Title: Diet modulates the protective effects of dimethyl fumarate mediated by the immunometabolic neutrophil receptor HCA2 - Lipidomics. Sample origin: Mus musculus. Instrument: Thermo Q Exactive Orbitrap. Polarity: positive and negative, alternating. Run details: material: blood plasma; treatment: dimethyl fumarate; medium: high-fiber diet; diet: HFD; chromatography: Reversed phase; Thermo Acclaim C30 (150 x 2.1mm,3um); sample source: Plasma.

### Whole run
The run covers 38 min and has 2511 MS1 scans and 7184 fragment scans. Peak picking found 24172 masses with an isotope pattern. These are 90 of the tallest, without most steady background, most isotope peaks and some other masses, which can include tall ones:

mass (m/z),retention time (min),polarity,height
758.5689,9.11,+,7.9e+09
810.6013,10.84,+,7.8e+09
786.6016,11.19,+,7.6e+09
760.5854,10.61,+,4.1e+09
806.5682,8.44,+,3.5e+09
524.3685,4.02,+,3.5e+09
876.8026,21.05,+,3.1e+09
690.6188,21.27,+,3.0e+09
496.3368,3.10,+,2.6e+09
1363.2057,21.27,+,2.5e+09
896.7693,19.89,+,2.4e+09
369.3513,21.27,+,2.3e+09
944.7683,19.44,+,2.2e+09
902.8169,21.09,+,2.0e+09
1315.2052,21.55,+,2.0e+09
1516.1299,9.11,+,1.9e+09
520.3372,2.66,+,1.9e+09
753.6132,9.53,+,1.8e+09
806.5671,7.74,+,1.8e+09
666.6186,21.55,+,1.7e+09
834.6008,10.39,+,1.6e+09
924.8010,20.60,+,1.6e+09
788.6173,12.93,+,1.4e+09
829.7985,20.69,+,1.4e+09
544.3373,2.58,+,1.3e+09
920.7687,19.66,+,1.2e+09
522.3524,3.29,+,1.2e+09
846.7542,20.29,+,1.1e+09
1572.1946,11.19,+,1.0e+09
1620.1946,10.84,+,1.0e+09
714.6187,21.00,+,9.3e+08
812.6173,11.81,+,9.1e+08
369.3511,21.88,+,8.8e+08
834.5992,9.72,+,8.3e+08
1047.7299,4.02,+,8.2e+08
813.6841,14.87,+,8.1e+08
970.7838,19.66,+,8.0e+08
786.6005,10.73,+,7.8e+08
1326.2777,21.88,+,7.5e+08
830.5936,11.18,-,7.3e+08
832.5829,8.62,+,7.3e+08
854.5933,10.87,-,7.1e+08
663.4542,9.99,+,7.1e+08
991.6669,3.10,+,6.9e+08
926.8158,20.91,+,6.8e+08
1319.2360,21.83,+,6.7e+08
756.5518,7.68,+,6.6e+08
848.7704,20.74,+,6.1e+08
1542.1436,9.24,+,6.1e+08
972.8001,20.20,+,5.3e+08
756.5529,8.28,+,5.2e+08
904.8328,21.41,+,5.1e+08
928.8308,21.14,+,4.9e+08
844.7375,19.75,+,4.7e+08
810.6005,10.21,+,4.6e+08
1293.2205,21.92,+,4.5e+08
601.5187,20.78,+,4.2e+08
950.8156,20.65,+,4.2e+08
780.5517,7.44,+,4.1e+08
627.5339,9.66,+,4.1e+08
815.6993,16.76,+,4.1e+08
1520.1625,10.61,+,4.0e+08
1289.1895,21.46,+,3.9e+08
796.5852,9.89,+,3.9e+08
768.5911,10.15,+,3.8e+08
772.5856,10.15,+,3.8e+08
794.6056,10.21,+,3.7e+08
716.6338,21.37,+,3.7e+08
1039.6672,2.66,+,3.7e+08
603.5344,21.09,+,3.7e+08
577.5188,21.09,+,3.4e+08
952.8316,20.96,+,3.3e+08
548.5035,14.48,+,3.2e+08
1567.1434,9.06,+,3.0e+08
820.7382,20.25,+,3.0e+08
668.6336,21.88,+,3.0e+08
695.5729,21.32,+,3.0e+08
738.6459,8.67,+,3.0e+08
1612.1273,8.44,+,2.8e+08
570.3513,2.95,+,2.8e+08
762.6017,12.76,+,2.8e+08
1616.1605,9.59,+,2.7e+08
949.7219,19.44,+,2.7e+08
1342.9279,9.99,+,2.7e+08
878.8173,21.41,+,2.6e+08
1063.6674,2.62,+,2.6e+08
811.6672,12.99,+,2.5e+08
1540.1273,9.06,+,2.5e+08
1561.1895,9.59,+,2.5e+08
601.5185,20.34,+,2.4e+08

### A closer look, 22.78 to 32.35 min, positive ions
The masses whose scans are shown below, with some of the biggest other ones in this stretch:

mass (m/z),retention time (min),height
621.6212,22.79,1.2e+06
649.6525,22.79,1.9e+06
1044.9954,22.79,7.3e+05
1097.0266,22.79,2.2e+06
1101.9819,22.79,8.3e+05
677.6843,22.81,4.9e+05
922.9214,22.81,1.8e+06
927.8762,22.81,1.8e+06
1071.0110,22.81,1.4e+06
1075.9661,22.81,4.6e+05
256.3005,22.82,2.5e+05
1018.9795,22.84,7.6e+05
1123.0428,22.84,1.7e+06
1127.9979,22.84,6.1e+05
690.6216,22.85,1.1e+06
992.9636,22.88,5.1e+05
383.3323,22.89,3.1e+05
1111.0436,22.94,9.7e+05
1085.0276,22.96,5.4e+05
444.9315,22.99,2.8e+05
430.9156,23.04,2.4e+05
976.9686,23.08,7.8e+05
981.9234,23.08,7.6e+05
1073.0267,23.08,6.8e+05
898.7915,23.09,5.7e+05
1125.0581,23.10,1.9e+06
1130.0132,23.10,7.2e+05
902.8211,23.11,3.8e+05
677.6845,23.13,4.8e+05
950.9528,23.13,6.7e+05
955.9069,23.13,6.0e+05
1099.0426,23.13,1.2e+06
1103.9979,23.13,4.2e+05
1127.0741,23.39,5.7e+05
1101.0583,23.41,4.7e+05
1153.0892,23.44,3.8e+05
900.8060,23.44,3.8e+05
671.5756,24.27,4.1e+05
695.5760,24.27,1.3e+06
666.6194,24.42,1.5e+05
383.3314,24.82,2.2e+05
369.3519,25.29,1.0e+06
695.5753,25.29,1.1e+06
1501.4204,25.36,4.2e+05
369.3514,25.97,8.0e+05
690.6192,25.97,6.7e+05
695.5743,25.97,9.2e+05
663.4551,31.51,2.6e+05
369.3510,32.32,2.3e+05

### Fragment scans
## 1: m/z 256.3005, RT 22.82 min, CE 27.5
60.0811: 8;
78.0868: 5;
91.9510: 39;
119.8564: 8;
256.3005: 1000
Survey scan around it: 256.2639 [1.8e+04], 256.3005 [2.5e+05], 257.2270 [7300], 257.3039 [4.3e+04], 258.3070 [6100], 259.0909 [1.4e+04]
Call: Tentative composition C17H38N+.

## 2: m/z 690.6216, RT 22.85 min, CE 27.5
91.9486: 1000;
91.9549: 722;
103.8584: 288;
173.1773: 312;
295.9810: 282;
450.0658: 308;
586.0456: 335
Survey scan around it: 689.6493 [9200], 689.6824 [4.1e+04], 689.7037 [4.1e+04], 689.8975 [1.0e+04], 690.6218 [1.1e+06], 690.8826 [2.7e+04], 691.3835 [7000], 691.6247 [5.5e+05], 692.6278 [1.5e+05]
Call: Likely inorganic or metal-containing ion. Estimated probability 0.65.

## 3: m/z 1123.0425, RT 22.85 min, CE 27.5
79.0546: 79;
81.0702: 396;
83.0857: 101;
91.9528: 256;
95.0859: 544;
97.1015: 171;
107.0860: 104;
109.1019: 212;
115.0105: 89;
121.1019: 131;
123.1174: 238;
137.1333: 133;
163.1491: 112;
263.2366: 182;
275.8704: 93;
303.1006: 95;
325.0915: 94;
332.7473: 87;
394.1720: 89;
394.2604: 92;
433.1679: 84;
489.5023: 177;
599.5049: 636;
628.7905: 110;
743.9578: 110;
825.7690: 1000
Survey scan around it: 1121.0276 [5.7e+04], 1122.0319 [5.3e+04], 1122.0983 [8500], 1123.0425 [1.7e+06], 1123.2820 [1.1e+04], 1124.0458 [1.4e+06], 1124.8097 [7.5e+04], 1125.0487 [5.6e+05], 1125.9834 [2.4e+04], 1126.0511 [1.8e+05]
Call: Tentative composition C73H136NO6+.
Annotated peaks: 79.0546 C6H7+; 81.0702 C6H9+; 83.0857 C6H11+; 95.0859 C7H11+; 97.1015 C7H13+; 107.0860 C8H11+; 109.1019 C8H13+; 121.1019 C9H13+; 123.1174 C9H15+; 137.1333 C10H17+; 163.1491 C12H19+; 263.2366 C18H31O+; 394.2604 C22H36NO5+; 489.5023 C34H65O+; 825.7690 C55H101O4+

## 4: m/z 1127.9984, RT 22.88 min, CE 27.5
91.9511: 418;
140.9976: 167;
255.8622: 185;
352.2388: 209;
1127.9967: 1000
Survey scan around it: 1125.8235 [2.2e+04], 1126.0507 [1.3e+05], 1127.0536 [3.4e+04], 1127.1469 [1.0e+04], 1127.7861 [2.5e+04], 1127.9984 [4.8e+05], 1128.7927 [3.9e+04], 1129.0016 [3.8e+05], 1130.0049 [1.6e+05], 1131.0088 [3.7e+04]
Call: Tentative composition C73H132NaO6+. Another ion of the same compound would help confirm this.

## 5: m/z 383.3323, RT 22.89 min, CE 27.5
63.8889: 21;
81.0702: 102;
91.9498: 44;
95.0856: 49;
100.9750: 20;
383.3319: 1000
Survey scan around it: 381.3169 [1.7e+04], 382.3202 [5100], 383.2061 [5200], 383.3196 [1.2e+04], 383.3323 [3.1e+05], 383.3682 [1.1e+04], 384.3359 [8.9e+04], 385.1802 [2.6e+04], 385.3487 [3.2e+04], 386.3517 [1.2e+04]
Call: Tentative composition C27H43O+. Estimated probability 0.60.
Annotated peaks: 81.0702 C6H9+; 95.0856 C7H11+; 383.3319 C27H43O+ (precursor)
Candidates for C27H42O [M+H]+, with the chance of each: 3,5-cholestadien-7-one, CC(C)CCCC(C)C1CCC2C3C(=O)C=C4C=CCCC4(C)C3CCC12C: 0.38; CC(C)CCCC(C)C1CCC2C3C(C=O)=C4C=CCCC4(C)C3CCC12C: 0.04; none of these: 0.58

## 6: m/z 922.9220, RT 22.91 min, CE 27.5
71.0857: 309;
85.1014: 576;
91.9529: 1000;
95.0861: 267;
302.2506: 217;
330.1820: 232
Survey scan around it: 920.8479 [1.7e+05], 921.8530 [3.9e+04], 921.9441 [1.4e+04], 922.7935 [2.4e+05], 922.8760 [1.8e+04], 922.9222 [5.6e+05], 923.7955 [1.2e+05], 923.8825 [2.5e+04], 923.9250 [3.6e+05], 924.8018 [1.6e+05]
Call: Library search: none. No formula scored well. Small ions: 95.0861 C7H11+, 85.1014 C6H13+, 71.0857 C5H11+.

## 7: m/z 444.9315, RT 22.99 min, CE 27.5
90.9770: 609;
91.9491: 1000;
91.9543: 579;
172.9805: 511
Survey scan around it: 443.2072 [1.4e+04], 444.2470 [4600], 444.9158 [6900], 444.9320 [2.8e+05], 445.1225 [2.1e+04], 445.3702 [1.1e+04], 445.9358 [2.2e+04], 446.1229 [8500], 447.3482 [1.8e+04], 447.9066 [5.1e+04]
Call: Likely inorganic or metal-containing ion. Estimated probability 0.80.

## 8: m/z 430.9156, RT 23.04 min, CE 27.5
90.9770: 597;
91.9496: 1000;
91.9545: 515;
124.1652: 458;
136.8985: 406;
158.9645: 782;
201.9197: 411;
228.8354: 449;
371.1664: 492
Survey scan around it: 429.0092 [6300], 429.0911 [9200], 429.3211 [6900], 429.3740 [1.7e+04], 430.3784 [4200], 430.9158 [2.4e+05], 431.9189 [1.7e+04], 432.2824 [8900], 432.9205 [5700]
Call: Likely salt cluster ion. Estimated probability 0.80.

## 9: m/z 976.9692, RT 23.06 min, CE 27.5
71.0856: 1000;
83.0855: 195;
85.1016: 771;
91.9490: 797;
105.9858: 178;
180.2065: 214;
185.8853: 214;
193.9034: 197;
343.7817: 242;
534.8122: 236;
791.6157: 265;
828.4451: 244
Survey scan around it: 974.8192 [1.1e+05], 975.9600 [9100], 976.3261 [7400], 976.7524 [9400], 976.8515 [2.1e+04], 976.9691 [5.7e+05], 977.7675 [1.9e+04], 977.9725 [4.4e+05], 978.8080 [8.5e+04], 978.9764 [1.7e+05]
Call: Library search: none. No formula scored well. Small ions: 85.1016 C6H13+, 83.0855 C6H11+, 71.0856 C5H11+.

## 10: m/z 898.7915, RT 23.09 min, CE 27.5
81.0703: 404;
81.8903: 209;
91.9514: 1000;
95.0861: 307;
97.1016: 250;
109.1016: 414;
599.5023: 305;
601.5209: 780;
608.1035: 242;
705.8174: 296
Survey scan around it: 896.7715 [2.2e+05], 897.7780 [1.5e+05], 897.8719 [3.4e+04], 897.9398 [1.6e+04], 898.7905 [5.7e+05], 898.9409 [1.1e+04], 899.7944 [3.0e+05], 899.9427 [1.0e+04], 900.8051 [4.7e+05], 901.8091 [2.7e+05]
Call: Ion formula C57H104NO6+; adduct and structure open. A better scan would help confirm this. Estimated probability 0.96.
Annotated peaks: 81.0703 C6H9+; 95.0861 C7H11+; 97.1016 C7H13+; 109.1016 C8H13+; 599.5023 C39H67O4+; 601.5209 C39H69O4+

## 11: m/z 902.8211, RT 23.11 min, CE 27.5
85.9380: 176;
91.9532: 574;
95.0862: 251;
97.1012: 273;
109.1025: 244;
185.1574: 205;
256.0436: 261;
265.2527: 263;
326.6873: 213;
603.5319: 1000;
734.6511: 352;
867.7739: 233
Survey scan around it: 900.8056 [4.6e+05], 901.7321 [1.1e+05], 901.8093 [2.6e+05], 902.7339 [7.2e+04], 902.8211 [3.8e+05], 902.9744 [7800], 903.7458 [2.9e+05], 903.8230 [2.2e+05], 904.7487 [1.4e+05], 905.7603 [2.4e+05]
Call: Ion formula C57H108NO6+; adduct and structure open. Estimated probability 0.97.
Annotated peaks: 95.0862 C7H11+; 97.1012 C7H13+; 109.1025 C8H13+; 265.2527 C18H33O+; 603.5319 C39H71O4+

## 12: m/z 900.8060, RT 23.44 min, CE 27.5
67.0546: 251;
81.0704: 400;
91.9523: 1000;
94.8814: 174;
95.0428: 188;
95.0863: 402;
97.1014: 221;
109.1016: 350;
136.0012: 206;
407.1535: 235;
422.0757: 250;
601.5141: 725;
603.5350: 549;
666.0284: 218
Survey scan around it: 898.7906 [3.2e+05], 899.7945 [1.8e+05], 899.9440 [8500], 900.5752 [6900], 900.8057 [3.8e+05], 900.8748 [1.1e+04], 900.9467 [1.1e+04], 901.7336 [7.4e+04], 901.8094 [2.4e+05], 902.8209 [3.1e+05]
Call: Ion formula C57H106NO6+; adduct and structure open. A better scan would help confirm this.

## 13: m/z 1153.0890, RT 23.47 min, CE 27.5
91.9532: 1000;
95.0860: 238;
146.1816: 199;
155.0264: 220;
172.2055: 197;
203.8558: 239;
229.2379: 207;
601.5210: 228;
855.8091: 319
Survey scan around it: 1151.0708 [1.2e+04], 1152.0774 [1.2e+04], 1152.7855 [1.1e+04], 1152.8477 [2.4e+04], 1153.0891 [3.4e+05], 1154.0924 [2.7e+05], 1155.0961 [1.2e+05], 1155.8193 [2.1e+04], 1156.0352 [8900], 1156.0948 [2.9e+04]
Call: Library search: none. No formula scored well. Small ions: 172.2055 C11H26N+, 95.0860 C7H11+.

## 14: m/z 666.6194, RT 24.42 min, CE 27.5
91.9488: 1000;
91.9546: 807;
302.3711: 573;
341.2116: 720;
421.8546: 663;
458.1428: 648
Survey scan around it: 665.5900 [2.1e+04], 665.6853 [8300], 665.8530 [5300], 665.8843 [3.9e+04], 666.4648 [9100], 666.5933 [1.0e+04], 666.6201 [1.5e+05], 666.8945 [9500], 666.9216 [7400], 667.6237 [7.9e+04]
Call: Tentative composition C45H80NO2+. A better scan would help confirm this. Some main peaks are unassigned, so the spectrum may be mixed.

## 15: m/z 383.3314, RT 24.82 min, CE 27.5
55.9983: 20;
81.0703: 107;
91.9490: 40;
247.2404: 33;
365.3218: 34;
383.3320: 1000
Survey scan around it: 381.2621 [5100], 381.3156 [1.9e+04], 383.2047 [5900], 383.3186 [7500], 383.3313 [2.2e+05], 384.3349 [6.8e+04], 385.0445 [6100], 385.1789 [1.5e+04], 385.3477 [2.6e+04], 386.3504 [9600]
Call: Ion formula C27H43O+; adduct and structure open. Estimated probability 0.97.
Annotated peaks: 81.0703 C6H9+; 365.3218 C27H41+ (loss of H2O); 383.3320 C27H43O+ (precursor)
Candidates, with the chance of each: 3,5-cholestadien-7-one, CC(C)CCCC(C)C1CCC2C3C(=O)C=C4C=CCCC4(C)C3CCC12C as [M+H]+: 0.30; 7-Oxocholesterol, CC(C)CCCC(C)C1CCC2C3C(=O)C=C4CC(O)CCC4(C)C3CCC12C as [M+H-H2O]+: 0.10; 26,27-dehydrozymosterol, CC(CCC=C1CC1)C1CCC2C3=C(CCC21C)C1(C)CCC(O)CC1CC3 as [M+H]+: 0.08; none of these: 0.52

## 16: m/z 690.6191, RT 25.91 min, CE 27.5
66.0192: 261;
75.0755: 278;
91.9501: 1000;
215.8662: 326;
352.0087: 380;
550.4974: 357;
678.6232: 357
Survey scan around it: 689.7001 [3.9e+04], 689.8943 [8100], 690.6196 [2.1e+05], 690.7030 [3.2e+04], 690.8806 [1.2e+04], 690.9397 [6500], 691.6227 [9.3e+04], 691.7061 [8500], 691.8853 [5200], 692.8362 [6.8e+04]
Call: Tentative composition C47H80NO2+. Some main peaks are unassigned, so the spectrum may be mixed.

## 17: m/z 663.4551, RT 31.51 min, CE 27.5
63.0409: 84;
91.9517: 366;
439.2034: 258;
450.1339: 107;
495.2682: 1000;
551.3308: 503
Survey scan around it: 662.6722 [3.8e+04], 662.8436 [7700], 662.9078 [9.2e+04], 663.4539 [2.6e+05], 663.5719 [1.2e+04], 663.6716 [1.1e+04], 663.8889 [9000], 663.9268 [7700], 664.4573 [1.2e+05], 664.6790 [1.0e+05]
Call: Likely Tris(2,4-di-tert-butylphenyl)phosphate, CC(C)(C)c1ccc(OP(=O)(Oc2ccc(C(C)(C)C)cc2C(C)(C)C)Oc2ccc(C(C)(C)C)cc2C(C)(C)C)c(C(C)(C)C)c1 (C42H63O4P, [M+H]+). Estimated probability 0.76.
Annotated peaks: 439.2034 C26H32O4P+; 495.2682 C30H40O4P+; 551.3308 C34H48O4P+
Candidates for C42H63O4P [M+H]+, with the chance of each: Tris(2,4-di-tert-butylphenyl)phosphate, CC(C)(C)c1ccc(OP(=O)(Oc2ccc(C(C)(C)C)cc2C(C)(C)C)Oc2ccc(C(C)(C)C)cc2C(C)(C)C)c(C(C)(C)C)c1: 0.76; tris(3,5-ditert-butylphenyl) phosphate, CC(C)(C)c1cc(OP(=O)(Oc2cc(C(C)(C)C)cc(C(C)(C)C)c2)Oc2cc(C(C)(C)C)cc(C(C)(C)C)c2)cc(C(C)(C)C)c1: 0.04; none of these: 0.20

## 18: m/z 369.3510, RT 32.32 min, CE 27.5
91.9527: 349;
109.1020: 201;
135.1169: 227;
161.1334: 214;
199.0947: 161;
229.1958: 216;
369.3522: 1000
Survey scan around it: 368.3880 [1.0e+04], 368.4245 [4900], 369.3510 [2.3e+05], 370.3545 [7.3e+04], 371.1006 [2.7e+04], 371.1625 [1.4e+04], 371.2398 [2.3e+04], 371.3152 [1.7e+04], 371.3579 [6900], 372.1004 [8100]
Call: Tentative composition C27H45+. The call may need more than this one scan. Estimated probability 0.82.
Annotated peaks: 109.1020 C8H13+; 135.1169 C10H15+; 161.1334 C12H17+; 229.1958 C17H25+; 369.3522 C27H45+ (precursor)
Candidates for C27H44 [M+H]+, with the chance of each: CC(C)CCCC(C)C1CCC2C3=C(CCC21C)C1(C)CCCCC1=CC3: 0.18; none of these: 0.82

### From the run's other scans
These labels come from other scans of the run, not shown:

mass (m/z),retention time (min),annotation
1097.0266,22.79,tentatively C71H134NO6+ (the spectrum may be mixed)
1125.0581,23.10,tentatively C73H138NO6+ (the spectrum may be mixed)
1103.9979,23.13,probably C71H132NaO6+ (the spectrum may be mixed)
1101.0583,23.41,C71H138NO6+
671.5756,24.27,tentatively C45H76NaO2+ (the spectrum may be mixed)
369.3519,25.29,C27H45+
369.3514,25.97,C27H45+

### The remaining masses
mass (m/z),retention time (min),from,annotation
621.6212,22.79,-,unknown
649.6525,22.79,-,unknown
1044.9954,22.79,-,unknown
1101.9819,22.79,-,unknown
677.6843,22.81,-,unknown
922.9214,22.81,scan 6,unknown
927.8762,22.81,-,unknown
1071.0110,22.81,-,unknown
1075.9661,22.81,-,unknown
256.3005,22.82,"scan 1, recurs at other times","tentatively C17H38N+ (perhaps background, or a peak's tail)"
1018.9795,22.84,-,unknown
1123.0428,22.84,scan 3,tentatively C73H136NO6+
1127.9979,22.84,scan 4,tentatively C73H132NaO6+
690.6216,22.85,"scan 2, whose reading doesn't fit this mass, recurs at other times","unknown (perhaps background, or a peak's tail)"
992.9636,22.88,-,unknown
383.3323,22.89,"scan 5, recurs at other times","tentatively C27H43O+ (perhaps background, or a peak's tail)"
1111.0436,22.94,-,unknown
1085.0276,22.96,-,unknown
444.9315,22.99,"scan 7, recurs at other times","probably an inorganic or metal-containing ion (perhaps background, or a peak's tail)"
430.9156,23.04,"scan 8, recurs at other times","probably a salt cluster ion (perhaps background, or a peak's tail)"
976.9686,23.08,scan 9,unknown
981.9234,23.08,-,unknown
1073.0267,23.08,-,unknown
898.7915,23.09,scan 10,probably C57H104NO6+
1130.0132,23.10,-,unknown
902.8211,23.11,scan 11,C57H108NO6+
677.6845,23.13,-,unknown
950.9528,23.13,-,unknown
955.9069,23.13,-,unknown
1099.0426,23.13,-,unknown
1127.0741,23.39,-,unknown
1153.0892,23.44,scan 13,unknown
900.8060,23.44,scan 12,probably C57H106NO6+
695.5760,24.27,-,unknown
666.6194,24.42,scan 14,tentatively C45H80NO2+ (the spectrum may be mixed)
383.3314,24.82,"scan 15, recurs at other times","C27H43O+ (perhaps background, or a peak's tail)"
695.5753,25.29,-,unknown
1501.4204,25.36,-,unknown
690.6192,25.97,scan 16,tentatively C47H80NO2+ (the spectrum may be mixed)
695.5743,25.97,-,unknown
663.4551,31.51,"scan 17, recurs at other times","likely Tris(2,4-di-tert-butylphenyl)phosphate, C42H63O4P [M+H]+, usually a lab contaminant (perhaps background, or a peak's tail)"
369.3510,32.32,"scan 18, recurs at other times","tentatively C27H45+ (perhaps background, or a peak's tail)"